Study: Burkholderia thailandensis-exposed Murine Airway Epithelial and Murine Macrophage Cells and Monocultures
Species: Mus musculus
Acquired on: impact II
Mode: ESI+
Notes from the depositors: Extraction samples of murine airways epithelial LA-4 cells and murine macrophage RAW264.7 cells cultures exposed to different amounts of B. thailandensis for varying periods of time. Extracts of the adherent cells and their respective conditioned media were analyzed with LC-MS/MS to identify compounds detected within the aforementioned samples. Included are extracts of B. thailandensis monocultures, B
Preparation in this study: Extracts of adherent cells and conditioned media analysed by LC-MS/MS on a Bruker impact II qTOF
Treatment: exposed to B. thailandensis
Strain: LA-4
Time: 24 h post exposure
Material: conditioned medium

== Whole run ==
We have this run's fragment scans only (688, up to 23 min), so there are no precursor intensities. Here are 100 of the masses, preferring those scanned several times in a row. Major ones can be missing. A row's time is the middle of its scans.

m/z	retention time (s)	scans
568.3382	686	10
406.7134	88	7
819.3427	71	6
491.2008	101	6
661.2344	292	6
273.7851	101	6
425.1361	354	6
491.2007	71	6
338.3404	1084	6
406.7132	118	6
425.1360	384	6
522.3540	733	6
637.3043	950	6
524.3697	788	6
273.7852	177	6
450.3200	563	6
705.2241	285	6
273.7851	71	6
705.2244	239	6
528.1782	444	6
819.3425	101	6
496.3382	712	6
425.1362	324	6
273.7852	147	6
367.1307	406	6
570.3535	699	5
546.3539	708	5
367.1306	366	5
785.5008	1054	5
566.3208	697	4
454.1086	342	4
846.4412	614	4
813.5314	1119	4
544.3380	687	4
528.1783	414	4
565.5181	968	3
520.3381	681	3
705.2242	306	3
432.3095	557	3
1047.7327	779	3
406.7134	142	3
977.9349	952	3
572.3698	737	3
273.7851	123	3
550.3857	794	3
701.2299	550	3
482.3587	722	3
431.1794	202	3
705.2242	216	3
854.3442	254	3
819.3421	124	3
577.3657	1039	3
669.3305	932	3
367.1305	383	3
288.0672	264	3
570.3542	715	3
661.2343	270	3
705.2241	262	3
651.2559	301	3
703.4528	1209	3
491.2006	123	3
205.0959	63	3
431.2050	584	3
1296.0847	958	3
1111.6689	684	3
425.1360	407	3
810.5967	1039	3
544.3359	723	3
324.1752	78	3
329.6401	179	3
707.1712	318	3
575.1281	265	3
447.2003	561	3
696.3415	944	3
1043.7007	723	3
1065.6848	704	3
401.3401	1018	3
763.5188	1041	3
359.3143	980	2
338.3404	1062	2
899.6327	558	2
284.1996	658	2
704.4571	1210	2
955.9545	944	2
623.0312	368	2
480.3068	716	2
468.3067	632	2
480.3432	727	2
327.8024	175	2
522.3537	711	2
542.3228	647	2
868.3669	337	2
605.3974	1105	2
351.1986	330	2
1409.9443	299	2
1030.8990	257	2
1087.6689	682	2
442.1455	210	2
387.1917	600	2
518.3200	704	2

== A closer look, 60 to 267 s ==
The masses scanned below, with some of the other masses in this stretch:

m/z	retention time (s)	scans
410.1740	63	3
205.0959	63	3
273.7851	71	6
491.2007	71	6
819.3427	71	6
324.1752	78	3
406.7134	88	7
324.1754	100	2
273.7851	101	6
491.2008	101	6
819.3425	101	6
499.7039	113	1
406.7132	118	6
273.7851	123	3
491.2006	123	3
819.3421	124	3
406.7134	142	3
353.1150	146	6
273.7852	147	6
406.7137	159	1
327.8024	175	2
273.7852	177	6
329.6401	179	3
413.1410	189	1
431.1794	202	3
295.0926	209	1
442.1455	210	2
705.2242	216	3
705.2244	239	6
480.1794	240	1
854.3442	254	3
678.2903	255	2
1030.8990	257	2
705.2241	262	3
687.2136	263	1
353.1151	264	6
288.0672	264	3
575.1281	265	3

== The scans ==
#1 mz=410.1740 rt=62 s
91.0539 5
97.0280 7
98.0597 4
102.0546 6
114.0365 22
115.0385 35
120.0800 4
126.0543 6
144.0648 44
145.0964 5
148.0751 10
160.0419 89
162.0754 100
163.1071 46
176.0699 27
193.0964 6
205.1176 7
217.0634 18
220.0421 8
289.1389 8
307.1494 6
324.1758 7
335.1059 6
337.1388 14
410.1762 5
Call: Likely magnesium adduct ion: MgC17H31O8Na+. Confidence 0.53.

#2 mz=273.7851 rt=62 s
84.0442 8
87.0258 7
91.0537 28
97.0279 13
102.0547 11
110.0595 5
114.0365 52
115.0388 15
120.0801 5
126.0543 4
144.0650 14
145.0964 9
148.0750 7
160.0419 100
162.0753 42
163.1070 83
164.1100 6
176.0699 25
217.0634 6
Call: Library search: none. No formula scored well.

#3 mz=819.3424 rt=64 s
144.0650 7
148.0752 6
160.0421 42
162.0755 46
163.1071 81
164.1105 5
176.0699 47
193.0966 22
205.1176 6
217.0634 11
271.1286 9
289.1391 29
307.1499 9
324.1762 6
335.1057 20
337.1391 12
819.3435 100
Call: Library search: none. No formula scored well. Low-mass fragments fit 163.1071 C6H15N2O3+, 162.0755 C6H12NO4+, 144.0650 C6H10NO3+.

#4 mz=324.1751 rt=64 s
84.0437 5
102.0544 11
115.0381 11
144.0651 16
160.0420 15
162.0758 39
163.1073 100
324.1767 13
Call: C12H26N3O7+; most likely C12H25N3O7 as [M+H]+. No structure assigned. Confidence 0.96. Likely class: Organooxygen compounds.
Annotated peaks:
84.0437 C4H6NO+
102.0544 C4H8NO2+
115.0381 C5H7O3+
144.0651 C6H10NO3+
162.0758 C6H12NO4+
163.1073 C6H15N2O3+
324.1767 precursor
Possible structures for C12H25N3O7 [M+H]+ (probability):
4-O-(6-Amino-6-deoxy-glucopyranosyl)-2-deoxy-streptamine, NCC1OC(OC2C(N)CC(N)C(O)C2O)C(O)C(O)C1O (27%)
Paromamine, NC1CC(N)C(OC2OC(CO)C(O)C(O)C2N)C(O)C1O (21%)
Tobramycin, fragment AB or degraded, NC1CC(N)C(OC2OC(CO)C(O)C(N)C2O)C(O)C1O (10%)
none of these (42%)

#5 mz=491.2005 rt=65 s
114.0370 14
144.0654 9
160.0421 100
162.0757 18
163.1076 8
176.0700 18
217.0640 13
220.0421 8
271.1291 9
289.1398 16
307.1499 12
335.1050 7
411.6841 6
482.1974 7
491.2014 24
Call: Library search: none. Formula candidates: C25H35N2O4S2+, score 0.11. Low-mass fragments fit 163.1076 C6H15N2O3+, 162.0757 C6H12NO4+, 144.0654 C6H10NO3+.

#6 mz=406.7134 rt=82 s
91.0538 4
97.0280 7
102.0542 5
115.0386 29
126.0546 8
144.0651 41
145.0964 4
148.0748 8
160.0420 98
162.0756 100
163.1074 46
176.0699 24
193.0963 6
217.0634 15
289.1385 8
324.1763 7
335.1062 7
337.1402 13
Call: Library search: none. No formula scored well. Low-mass fragments fit 163.1074 C6H15N2O3+, 162.0756 C6H12NO4+, 144.0651 C6H10NO3+, 126.0546 C6H8NO2+, 115.0386 C5H7O3+, 97.0280 C5H5O2+.

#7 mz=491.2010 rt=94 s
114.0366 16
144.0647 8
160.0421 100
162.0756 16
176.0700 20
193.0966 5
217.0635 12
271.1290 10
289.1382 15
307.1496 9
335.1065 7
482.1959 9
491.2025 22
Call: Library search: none. No formula scored well. Low-mass fragments fit 162.0756 C6H12NO4+, 144.0647 C6H10NO3+.

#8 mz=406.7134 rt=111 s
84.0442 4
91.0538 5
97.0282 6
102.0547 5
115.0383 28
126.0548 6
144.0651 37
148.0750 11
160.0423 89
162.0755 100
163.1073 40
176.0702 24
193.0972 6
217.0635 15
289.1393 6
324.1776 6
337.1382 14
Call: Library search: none. No formula scored well. Low-mass fragments fit 163.1073 C6H15N2O3+, 162.0755 C6H12NO4+, 144.0651 C6H10NO3+, 126.0548 C6H8NO2+, 115.0383 C5H7O3+, 97.0282 C5H5O2+, 91.0538 C7H7+.

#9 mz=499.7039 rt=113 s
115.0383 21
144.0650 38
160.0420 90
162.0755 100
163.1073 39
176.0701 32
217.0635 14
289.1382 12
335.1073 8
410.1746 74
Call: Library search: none. No formula scored well. Low-mass fragments fit 163.1073 C6H15N2O3+, 162.0755 C6H12NO4+, 144.0650 C6H10NO3+, 115.0383 C5H7O3+.

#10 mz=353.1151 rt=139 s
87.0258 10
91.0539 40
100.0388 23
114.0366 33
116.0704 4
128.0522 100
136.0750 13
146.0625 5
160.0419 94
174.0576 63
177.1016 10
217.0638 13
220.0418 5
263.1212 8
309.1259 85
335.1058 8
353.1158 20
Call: Likely Benzylpenicilloic acid, CC1(C)SC(C(NC(=O)Cc2ccccc2)C(=O)O)NC1C(=O)O (C16H20N2O5S, [M+H]+). Confidence 0.70. Likely class: Carboxylic acids and derivatives.
Annotated peaks:
87.0258 C4H7S+
91.0539 C7H7+ benzyl/tropylium
100.0388 C4H6NO2+
114.0366 C5H8NS+
116.0704 C5H10NO2+
128.0522 C6H10NS+
136.0750 C8H10NO+ (*NC(=O)Cc1ccccc1)
146.0625 C6H12NOS+
160.0419 C6H10NO2S+ (*C1NC(C(=O)O)C(C)(C)S1)
174.0576 C7H12NO2S+
177.1016 C10H13N2O+
217.0638 C8H13N2O3S+
220.0418 C11H10NO2S+
309.1259 C15H21N2O3S+
335.1058 C16H19N2O4S+
353.1158 precursor
Possible structures for C16H20N2O5S [M+H]+ (probability):
Benzylpenicilloic acid, CC1(C)SC(C(NC(=O)Cc2ccccc2)C(=O)O)NC1C(=O)O (70%)
CC1(C)C(C(=O)O)N2C(=O)C(NC(=O)Cc3ccccc3)C2[SH]1O (7%)
none of these (23%)

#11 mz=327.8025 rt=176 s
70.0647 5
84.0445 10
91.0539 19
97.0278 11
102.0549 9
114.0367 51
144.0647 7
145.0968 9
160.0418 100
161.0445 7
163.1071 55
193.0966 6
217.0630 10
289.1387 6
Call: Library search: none. No formula scored well. Low-mass fragments fit 102.0549 C4H8NO2+, 97.0278 C5H5O2+, 91.0539 C7H7+, 84.0445 C4H6NO+. Possible markers: 91.0539 (benzyl or tropylium).

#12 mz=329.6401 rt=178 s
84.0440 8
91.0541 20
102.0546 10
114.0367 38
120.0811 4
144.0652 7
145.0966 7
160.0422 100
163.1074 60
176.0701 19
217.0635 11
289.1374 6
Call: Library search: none. No formula scored well. Low-mass fragments fit 102.0546 C4H8NO2+, 91.0541 C7H7+, 84.0440 C4H6NO+. Possible markers: 91.0541 (benzyl or tropylium).

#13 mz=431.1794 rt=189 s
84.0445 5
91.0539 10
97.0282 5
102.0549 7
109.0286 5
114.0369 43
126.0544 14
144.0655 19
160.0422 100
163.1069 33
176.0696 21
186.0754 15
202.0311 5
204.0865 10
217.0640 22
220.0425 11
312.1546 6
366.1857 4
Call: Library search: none. No formula scored well. Low-mass fragments fit 163.1069 C6H15N2O3+, 126.0544 C6H8NO2+, 102.0549 C4H8NO2+, 97.0282 C5H5O2+, 91.0539 C7H7+, 84.0445 C4H6NO+.

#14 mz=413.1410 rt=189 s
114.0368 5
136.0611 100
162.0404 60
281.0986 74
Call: Likely N6-Threonylcarbamoyladenosine, CC(O)C(NC(=O)Nc1ncnc2c1ncn2C1OC(CO)C(O)C1O)C(=O)O (C15H20N6O8, [M+H]+). Confidence 0.76. Likely class: Purine nucleosides.
Annotated peaks:
136.0611 C5H6N5+ protonated adenine
162.0404 C6H4N5O+
281.0986 C10H13N6O4+ (*n1cnc2c(NC(=O)NC(C(=O)O)C(C)O)ncnc21)
Possible structures for C15H20N6O8 [M+H]+ (probability):
N6-Threonylcarbamoyladenosine, CC(O)C(NC(=O)Nc1ncnc2c1ncn2C1OC(CO)C(O)C1O)C(=O)O (76%)
none of these (24%)

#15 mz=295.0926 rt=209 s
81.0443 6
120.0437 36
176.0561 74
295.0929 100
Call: Composition C14H11N6O2+; not identified further. Confidence 0.97. Likely class: Pteridines and derivatives.
Annotated peaks:
81.0443 C4H5N2+
120.0437 C7H6NO+
176.0561 C7H6N5O+
295.0929 precursor

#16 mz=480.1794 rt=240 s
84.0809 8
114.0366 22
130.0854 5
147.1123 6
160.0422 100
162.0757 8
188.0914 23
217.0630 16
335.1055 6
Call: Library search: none. No formula scored well. Low-mass fragments fit 162.0757 C6H12NO4+, 147.1123 C6H15N2O2+, 130.0854 C6H12NO2+, 84.0809 C5H10N+.

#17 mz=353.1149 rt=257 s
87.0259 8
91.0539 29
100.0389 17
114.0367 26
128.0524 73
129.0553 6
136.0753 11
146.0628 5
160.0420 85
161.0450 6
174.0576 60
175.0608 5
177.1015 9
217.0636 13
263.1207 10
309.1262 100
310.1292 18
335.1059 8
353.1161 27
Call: Likely Benzylpenicilloic acid, CC1(C)SC(C(NC(=O)Cc2ccccc2)C(=O)O)NC1C(=O)O (C16H20N2O5S, [M+H]+). Confidence 0.70. Likely class: Carboxylic acids and derivatives.
Annotated peaks:
87.0259 C4H7S+
91.0539 C7H7+ benzyl/tropylium
100.0389 C4H6NO2+
114.0367 C5H8NS+
128.0524 C6H10NS+
136.0753 C8H10NO+ (*NC(=O)Cc1ccccc1)
146.0628 C6H12NOS+
160.0420 C6H10NO2S+ (*C1NC(C(=O)O)C(C)(C)S1)
174.0576 C7H12NO2S+
177.1015 C10H13N2O+
217.0636 C8H13N2O3S+
263.1207 C14H19N2OS+
309.1262 C15H21N2O3S+
353.1161 precursor
Possible structures for C16H20N2O5S [M+H]+ (probability):
Benzylpenicilloic acid, CC1(C)SC(C(NC(=O)Cc2ccccc2)C(=O)O)NC1C(=O)O (70%)
CC1(C)C(C(=O)O)N2C(=O)C(NC(=O)Cc3ccccc3)C2[SH]1O (7%)
none of these (23%)

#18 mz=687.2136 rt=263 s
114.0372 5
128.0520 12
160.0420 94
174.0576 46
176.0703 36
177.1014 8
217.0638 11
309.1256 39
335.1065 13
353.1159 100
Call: Tentatively CC1(C)SC(C(NC(=O)Cc2ccccc2)C(=O)N2C(C(NC(=O)Cc3ccccc3)C(=O)O)SC(C)(C)C2C(=O)O)NC1C(=O)O or a related isomer (C32H38N4O9S2, [M+H]+). Confidence 0.51.
Annotated peaks:
114.0372 C5H8NS+
128.0520 C6H10NS+
160.0420 C6H10NO2S+
174.0576 C7H12NO2S+
176.0703 C10H10NO2+
177.1014 C10H13N2O+
335.1065 C12H19N2O9+
Possible structures for C32H38N4O9S2 [M+H]+ (probability):
CC1(C)SC(C(NC(=O)Cc2ccccc2)C(=O)N2C(C(NC(=O)Cc3ccccc3)C(=O)O)SC(C)(C)C2C(=O)O)NC1C(=O)O (41%)
none of these (59%)

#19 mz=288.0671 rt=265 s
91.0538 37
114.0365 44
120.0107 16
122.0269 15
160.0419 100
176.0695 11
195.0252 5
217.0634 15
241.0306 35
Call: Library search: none. Formula candidates: C15H14NO3S+, score 0.42; C7H18N3O5S2+, score 0.13. Low-mass fragments fit 91.0538 C7H7+. Possible markers: 91.0538 (benzyl or tropylium).

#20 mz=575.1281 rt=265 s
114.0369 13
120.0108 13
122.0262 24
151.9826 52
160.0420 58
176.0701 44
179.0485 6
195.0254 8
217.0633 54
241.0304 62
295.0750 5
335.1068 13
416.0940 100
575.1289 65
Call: [M+H]+ of C22H30N4O8S3; probably CC1(C)SC(C(NC(=O)Cc2ccccc2)C(=O)NC(CSSCC(N)C(=O)O)C(=O)O)NC1C(=O)O or a near isomer. Confidence 0.78. Likely class: Carboxylic acids and derivatives.
Annotated peaks:
114.0369 C5H8NS+
120.0108 C3H6NO2S+
122.0262 C3H8NO2S+
160.0420 C6H10NO2S+
176.0701 C10H10NO2+
575.1289 precursor

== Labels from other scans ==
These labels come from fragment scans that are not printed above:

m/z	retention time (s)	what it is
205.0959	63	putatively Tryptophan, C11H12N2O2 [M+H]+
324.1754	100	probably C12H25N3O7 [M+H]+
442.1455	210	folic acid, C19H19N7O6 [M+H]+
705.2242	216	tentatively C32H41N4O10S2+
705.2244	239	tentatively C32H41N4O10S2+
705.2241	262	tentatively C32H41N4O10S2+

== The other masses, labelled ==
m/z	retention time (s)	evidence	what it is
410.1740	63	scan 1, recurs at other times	probably a magnesium adduct ion (perhaps background, or a peak's tail)
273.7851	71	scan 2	no label
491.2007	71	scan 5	no label
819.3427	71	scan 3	no label
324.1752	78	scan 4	probably C12H25N3O7 [M+H]+
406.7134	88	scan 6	no label
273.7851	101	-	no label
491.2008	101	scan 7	no label
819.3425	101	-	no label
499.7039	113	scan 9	no label
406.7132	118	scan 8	no label
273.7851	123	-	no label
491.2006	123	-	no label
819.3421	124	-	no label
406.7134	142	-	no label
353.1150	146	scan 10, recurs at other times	likely Benzylpenicilloic acid, C16H20N2O5S [M+H]+ (perhaps background, or a peak's tail)
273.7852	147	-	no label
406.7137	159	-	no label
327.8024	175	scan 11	no label
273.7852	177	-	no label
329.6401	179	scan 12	no label
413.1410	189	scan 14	likely N6-Threonylcarbamoyladenosine, C15H20N6O8 [M+H]+
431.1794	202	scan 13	no label
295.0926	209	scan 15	C14H11N6O2+
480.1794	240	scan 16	no label
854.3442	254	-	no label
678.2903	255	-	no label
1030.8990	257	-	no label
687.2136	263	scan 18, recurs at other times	tentatively CC1(C)SC(C(NC(=O)Cc2ccccc2)C(=O)N2C(C(NC(=O)Cc3ccccc3)C(=O)O)SC(C)(C)C2C(=O)O)NC1C(=O)O or an isomer, C32H38N4O9S2 [M+H]+ (perhaps background, or a peak's tail)
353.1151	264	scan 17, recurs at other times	likely Benzylpenicilloic acid, C16H20N2O5S [M+H]+ (perhaps background, or a peak's tail)
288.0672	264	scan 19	no label
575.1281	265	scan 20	likely CC1(C)SC(C(NC(=O)Cc2ccccc2)C(=O)NC(CSSCC(N)C(=O)O)C(=O)O)NC1C(=O)O or an isomer, C22H30N4O8S3 [M+H]+